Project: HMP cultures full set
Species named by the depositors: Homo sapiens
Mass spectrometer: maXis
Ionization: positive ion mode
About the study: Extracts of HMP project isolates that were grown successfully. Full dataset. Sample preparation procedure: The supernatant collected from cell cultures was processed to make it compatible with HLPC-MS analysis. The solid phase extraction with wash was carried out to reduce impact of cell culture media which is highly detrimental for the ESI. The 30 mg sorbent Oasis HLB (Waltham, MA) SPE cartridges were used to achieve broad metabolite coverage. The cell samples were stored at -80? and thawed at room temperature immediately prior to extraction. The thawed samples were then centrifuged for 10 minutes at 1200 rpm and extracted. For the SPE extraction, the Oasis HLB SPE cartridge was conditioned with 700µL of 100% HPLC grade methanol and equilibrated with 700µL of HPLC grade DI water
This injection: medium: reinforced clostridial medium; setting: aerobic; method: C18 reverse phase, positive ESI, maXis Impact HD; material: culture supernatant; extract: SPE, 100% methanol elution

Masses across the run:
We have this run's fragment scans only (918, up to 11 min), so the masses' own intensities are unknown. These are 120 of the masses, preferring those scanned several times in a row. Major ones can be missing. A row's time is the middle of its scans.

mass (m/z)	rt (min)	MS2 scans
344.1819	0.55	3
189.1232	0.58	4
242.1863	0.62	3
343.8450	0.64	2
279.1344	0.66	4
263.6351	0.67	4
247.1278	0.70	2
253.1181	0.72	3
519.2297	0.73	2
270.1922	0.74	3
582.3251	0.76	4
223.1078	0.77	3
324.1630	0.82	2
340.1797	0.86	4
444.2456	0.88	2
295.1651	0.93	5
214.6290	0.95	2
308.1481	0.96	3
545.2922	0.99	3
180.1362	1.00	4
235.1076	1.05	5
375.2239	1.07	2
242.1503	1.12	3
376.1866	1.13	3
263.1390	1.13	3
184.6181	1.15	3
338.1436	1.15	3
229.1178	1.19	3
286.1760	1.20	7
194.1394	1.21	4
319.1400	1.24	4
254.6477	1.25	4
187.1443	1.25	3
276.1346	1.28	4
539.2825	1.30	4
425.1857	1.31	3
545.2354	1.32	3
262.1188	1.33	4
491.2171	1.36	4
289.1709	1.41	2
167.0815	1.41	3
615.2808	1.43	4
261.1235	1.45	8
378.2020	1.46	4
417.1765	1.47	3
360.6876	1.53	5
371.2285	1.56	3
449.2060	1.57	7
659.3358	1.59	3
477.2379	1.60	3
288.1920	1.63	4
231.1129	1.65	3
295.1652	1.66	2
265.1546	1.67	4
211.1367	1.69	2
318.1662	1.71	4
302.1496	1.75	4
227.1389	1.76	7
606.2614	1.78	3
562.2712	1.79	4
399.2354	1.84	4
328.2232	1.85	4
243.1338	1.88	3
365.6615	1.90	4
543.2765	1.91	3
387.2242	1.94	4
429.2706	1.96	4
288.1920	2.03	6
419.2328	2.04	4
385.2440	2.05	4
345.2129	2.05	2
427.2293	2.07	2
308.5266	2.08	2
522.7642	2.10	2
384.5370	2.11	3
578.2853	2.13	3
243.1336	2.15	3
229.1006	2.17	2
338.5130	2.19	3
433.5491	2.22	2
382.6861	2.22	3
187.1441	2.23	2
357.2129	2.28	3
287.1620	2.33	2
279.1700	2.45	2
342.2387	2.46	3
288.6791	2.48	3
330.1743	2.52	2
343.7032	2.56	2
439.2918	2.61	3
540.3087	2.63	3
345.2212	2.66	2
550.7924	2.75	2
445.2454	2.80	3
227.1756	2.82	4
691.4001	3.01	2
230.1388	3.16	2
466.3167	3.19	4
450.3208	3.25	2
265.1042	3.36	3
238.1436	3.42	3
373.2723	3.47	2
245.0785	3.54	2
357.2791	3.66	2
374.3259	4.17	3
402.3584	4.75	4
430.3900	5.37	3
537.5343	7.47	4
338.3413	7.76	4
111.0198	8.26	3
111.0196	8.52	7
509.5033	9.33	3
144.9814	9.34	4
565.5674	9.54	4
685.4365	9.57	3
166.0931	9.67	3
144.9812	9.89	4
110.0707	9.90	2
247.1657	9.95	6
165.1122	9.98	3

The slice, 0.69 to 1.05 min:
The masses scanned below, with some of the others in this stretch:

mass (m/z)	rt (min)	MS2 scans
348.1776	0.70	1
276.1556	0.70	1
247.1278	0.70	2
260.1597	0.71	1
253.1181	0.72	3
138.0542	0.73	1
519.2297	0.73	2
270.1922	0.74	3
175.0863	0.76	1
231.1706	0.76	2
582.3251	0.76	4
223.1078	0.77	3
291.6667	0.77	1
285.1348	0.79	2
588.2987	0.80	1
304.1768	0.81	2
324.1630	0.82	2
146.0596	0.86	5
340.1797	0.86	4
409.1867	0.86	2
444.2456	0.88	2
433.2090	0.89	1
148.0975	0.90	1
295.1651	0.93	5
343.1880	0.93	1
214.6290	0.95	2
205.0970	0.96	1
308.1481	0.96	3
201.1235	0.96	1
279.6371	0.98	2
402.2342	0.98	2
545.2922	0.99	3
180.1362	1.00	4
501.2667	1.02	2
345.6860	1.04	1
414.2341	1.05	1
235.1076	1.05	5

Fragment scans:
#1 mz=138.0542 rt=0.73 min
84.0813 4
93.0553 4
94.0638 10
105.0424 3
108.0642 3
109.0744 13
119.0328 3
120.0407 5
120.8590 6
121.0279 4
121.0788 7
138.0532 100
Ion formula C7H8NO2+; adduct and structure open.

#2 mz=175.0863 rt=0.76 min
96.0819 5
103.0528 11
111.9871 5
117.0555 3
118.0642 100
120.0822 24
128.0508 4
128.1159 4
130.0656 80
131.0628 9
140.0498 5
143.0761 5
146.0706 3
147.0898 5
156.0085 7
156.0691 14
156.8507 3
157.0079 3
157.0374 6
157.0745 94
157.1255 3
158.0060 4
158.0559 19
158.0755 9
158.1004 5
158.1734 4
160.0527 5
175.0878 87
Formula candidates: C10H11N2O+, score 0.93. Top candidate: [M+H]+ of C10H10N2O. If C10H11N2O+: assigned product ions: 157.0745 C10H9N2+, 140.0498 C10H6N+, 130.0656 C9H8N+, 118.0642 C8H8N+, 103.0528 C8H7+. Losses from the precursor: H2O to 157.0745.

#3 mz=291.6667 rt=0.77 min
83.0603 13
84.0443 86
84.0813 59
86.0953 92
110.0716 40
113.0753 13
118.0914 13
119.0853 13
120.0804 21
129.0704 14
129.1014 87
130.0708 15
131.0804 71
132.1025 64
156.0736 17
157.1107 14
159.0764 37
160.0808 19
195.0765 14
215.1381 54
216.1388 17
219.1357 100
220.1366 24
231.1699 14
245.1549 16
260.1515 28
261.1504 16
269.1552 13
Low-mass fragments fit 86.0953 C5H12N+, 84.0813 C5H10N+, 84.0443 C4H6NO+, 83.0603 C4H7N2+. Often a marker: 86.0953 (leucine or isoleucine immonium), 84.0813 (lysine or pipecolate immonium), 84.0443 (glutamate or glutamine fragment); isomers are possible.

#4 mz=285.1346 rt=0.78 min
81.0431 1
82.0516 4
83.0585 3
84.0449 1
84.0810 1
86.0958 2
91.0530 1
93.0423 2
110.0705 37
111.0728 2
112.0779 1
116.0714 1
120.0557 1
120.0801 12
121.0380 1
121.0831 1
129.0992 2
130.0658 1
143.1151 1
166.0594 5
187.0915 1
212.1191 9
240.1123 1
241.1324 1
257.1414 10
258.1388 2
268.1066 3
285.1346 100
Tentatively CYCLO(-HIS-PHE), O=C1NC(Cc2cnc[nH]2)C(=O)NC1Cc1ccccc1 or a related isomer (C15H16N4O2, [M+H]+). Confidence 0.69. Likely class: Carboxylic acids and derivatives.
Peaks: 285.1346: C15H17N4O2+ (precursor) | 268.1066: C15H14N3O2+ | 166.0594: C7H8N3O2+ | 110.0705: C5H8N3+ | 86.0958: C5H12N+ | 84.0810: C5H10N+

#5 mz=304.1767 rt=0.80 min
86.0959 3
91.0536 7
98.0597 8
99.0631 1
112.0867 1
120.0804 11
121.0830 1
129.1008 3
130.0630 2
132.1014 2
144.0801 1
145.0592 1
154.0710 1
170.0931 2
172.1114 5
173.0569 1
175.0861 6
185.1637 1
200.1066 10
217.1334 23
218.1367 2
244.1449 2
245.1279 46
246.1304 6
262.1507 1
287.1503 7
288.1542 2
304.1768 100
Likely N=C(N)NCCCC1NC(=O)C(Cc2ccccc2)NC1=O or a close isomer (C15H21N5O2, [M+H]+). Confidence 0.74. Likely class: Carboxylic acids and derivatives.
Peaks: 304.1768: C15H22N5O2+ (precursor) | 287.1503: C15H19N4O2+ | 245.1279: C14H17N2O2+ | 244.1449: C14H18N3O+ | 217.1334: C13H17N2O+ | 200.1066: C13H14NO+ | 175.0861: C10H11N2O+ | 172.1114: C12H14N+ | 132.1014: C6H14NO2+ | 98.0597: C5H8NO+ | 91.0536: C7H7+ | 86.0959: C5H12N+

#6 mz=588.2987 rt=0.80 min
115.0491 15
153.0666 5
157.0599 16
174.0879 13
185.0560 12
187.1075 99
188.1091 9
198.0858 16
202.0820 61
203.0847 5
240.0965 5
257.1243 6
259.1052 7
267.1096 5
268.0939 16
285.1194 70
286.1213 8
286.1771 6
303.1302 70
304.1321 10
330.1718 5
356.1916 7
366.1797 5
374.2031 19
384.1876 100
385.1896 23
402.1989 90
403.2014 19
Best ion formula, uncertain: C24H42N7O10+. Confidence 0.78. Likely class: Carboxylic acids and derivatives.
Peaks: 366.1797: C21H24N3O3+ | 330.1718: C8H24N7O7+ | 285.1194: C11H17N4O5+ | 257.1243: C10H17N4O4+ | 198.0858: C8H12N3O3+ | 187.1075: C8H15N2O3+ | 157.0599: C6H9N2O3+ | 115.0491: C4H7N2O2+

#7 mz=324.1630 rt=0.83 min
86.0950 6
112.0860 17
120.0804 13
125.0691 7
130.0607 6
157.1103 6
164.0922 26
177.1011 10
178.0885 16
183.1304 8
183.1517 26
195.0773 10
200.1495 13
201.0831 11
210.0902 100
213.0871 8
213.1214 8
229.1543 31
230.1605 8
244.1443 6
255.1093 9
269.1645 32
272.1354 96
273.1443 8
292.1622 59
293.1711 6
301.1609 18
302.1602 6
Low-mass fragments fit 86.0950 C5H12N+.

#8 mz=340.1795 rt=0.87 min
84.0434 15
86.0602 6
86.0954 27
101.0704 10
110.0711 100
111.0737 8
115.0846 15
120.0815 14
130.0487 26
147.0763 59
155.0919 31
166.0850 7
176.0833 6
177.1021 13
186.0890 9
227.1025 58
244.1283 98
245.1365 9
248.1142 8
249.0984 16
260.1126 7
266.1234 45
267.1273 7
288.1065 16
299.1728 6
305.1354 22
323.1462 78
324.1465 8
Best ion formula, uncertain: C18H22N5O2+. This scan alone may not settle the call.

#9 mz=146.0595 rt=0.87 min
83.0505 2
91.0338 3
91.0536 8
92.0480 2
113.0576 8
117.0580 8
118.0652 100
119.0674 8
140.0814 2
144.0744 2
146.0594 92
Ion formula C9H8NO+; adduct and structure open. This scan alone may not settle the call. Confidence 0.98.
Peaks: 146.0594: C9H8NO+ (precursor) | 118.0652: C8H8N+ | 91.0536: C7H7+

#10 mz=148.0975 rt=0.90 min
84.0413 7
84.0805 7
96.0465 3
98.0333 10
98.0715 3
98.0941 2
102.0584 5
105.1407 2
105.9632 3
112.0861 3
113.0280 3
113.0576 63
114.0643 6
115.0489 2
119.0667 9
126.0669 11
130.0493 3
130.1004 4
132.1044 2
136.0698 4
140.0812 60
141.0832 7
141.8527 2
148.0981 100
Losses from the precursor: CH2O2 + H2O to 84.0805. Low-mass fragments fit 84.0805 C5H10N+.

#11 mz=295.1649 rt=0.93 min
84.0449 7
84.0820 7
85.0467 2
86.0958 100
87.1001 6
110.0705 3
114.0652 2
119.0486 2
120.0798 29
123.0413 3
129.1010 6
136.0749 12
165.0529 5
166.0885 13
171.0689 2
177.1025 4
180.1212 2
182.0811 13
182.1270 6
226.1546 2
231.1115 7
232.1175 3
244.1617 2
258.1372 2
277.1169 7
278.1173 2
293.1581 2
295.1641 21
Tentatively H-Leu-Tyr-OH, CC(C)CC(N)C(=O)NC(Cc1ccc(O)cc1)C(=O)O or a related isomer (C15H22N2O4, [M+H]+). Confidence 0.54. Likely class: Carboxylic acids and derivatives.
Peaks: 231.1115: C13H15N2O2+ | 182.0811: C9H12NO3+ | 165.0529: C9H9O3+ | 136.0749: C8H10NO+ | 86.0958: C5H12N+ | 84.0449: C4H6NO+

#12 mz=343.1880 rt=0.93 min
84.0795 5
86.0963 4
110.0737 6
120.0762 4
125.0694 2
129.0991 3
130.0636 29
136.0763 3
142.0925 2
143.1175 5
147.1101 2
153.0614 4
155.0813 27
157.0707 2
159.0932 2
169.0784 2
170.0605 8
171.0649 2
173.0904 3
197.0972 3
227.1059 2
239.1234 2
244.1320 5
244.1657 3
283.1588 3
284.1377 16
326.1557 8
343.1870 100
Tentatively NC(N)=NCCCC1NC(=O)C(Cc2c[nH]c3ccccc23)NC1=O or a related isomer (C17H22N6O2, [M+H]+). Confidence 0.56. Likely class: Indoles and derivatives. This scan alone may not settle the call.
Peaks: 343.1870: C17H23N6O2+ (precursor) | 284.1377: C16H18N3O2+ | 244.1657: C14H20N4+• | 239.1234: C9H15N6O2+ | 170.0605: C11H8NO+ | 157.0707: C5H9N4O2+ | 155.0813: C7H11N2O2+ | 143.1175: C7H15N2O+ | 136.0763: C8H10NO+ | 130.0636: C9H8N+ | 86.0963: C5H12N+ | 84.0795: C5H10N+

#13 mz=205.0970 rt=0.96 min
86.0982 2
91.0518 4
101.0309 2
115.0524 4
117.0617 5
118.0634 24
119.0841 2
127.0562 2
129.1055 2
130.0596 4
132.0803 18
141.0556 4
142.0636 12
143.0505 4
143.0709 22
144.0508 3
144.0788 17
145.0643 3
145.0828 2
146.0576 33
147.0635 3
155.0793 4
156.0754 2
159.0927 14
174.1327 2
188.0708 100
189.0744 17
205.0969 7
Likely formula C11H12N2O2 ([M+H]+, ion C11H13N2O2+). This scan alone may not settle the call. Confidence 0.75.
Peaks: 205.0969: C11H13N2O2+ (precursor) | 188.0708: C11H10NO2+ | 142.0636: C10H8N+ | 132.0803: C9H10N+
Candidates for C11H12N2O2 [M+H]+, with the chance of each: Tryptophan, NC(Cc1c[nH]c2ccccc12)C(=O)O: 32% | other: 68%

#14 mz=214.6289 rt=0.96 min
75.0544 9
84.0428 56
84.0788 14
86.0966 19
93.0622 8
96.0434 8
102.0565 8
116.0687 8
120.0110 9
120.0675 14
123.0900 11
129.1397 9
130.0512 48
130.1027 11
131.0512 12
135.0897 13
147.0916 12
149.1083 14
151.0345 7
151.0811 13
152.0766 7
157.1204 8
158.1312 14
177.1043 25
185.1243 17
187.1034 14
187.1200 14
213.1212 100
Not annotated.

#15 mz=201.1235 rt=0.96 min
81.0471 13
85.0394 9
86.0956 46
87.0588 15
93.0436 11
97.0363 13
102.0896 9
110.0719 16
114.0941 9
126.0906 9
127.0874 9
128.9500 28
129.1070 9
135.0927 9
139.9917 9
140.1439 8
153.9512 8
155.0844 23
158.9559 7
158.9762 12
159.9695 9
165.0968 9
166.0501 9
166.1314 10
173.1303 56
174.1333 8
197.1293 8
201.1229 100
Ion formula C9H17N2O3+; adduct and structure open. This scan alone may not settle the call.

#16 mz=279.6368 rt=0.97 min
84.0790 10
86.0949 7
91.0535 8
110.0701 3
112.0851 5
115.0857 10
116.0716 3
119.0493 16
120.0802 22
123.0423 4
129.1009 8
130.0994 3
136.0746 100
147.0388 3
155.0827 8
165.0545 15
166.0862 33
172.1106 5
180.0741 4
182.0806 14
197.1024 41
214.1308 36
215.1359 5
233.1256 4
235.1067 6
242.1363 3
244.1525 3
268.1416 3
No annotation.

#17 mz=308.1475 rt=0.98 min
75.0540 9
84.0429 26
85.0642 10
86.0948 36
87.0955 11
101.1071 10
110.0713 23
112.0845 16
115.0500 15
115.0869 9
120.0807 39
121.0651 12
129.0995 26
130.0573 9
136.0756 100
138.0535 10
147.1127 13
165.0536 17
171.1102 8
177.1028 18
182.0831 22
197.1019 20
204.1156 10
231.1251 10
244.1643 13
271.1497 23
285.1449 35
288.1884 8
Best ion formula, uncertain: C16H22NO5+. This scan alone may not settle the call.

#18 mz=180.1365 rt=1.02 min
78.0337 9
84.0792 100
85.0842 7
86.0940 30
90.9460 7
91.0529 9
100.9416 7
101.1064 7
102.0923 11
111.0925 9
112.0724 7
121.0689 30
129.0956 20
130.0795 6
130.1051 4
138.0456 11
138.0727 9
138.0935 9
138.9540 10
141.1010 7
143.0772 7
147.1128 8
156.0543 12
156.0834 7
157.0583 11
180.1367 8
Low-mass fragments fit 84.0792 C5H10N+, 78.0337 C5H4N+. Often a marker: 84.0792 (lysine or pipecolate immonium); isomers are possible.

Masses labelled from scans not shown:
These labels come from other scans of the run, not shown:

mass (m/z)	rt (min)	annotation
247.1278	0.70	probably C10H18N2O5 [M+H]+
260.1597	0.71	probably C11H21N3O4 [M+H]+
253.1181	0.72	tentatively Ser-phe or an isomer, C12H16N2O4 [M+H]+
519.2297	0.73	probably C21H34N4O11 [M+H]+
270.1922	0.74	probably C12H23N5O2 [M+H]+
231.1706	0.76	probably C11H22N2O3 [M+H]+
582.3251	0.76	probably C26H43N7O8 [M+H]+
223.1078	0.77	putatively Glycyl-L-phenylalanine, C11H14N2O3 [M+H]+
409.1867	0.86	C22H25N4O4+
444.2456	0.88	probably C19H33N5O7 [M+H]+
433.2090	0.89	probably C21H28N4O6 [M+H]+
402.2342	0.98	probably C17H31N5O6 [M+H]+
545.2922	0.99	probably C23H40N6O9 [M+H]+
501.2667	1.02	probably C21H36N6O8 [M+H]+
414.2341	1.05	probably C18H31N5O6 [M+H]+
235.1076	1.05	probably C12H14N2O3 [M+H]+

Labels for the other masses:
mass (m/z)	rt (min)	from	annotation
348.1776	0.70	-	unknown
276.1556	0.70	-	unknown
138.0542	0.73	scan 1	probably C7H8NO2+
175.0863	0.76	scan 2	unknown
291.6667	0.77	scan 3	unknown
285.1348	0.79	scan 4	tentatively CYCLO(-HIS-PHE) or an isomer, C15H16N4O2 [M+H]+
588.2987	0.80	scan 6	tentatively C24H42N7O10+
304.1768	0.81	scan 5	likely N=C(N)NCCCC1NC(=O)C(Cc2ccccc2)NC1=O or an isomer, C15H21N5O2 [M+H]+
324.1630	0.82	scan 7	unknown
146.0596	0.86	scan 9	probably C9H8NO+
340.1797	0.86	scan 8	tentatively C18H22N5O2+
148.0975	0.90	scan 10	unknown
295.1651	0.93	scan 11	tentatively H-Leu-Tyr-OH or an isomer, C15H22N2O4 [M+H]+
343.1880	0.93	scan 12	tentatively NC(N)=NCCCC1NC(=O)C(Cc2c[nH]c3ccccc23)NC1=O or an isomer, C17H22N6O2 [M+H]+
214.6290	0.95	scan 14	unknown
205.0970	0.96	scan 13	probably C11H12N2O2 [M+H]+
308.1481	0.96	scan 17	tentatively C16H22NO5+
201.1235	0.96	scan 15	probably C9H17N2O3+
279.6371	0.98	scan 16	unknown
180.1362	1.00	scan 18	unknown
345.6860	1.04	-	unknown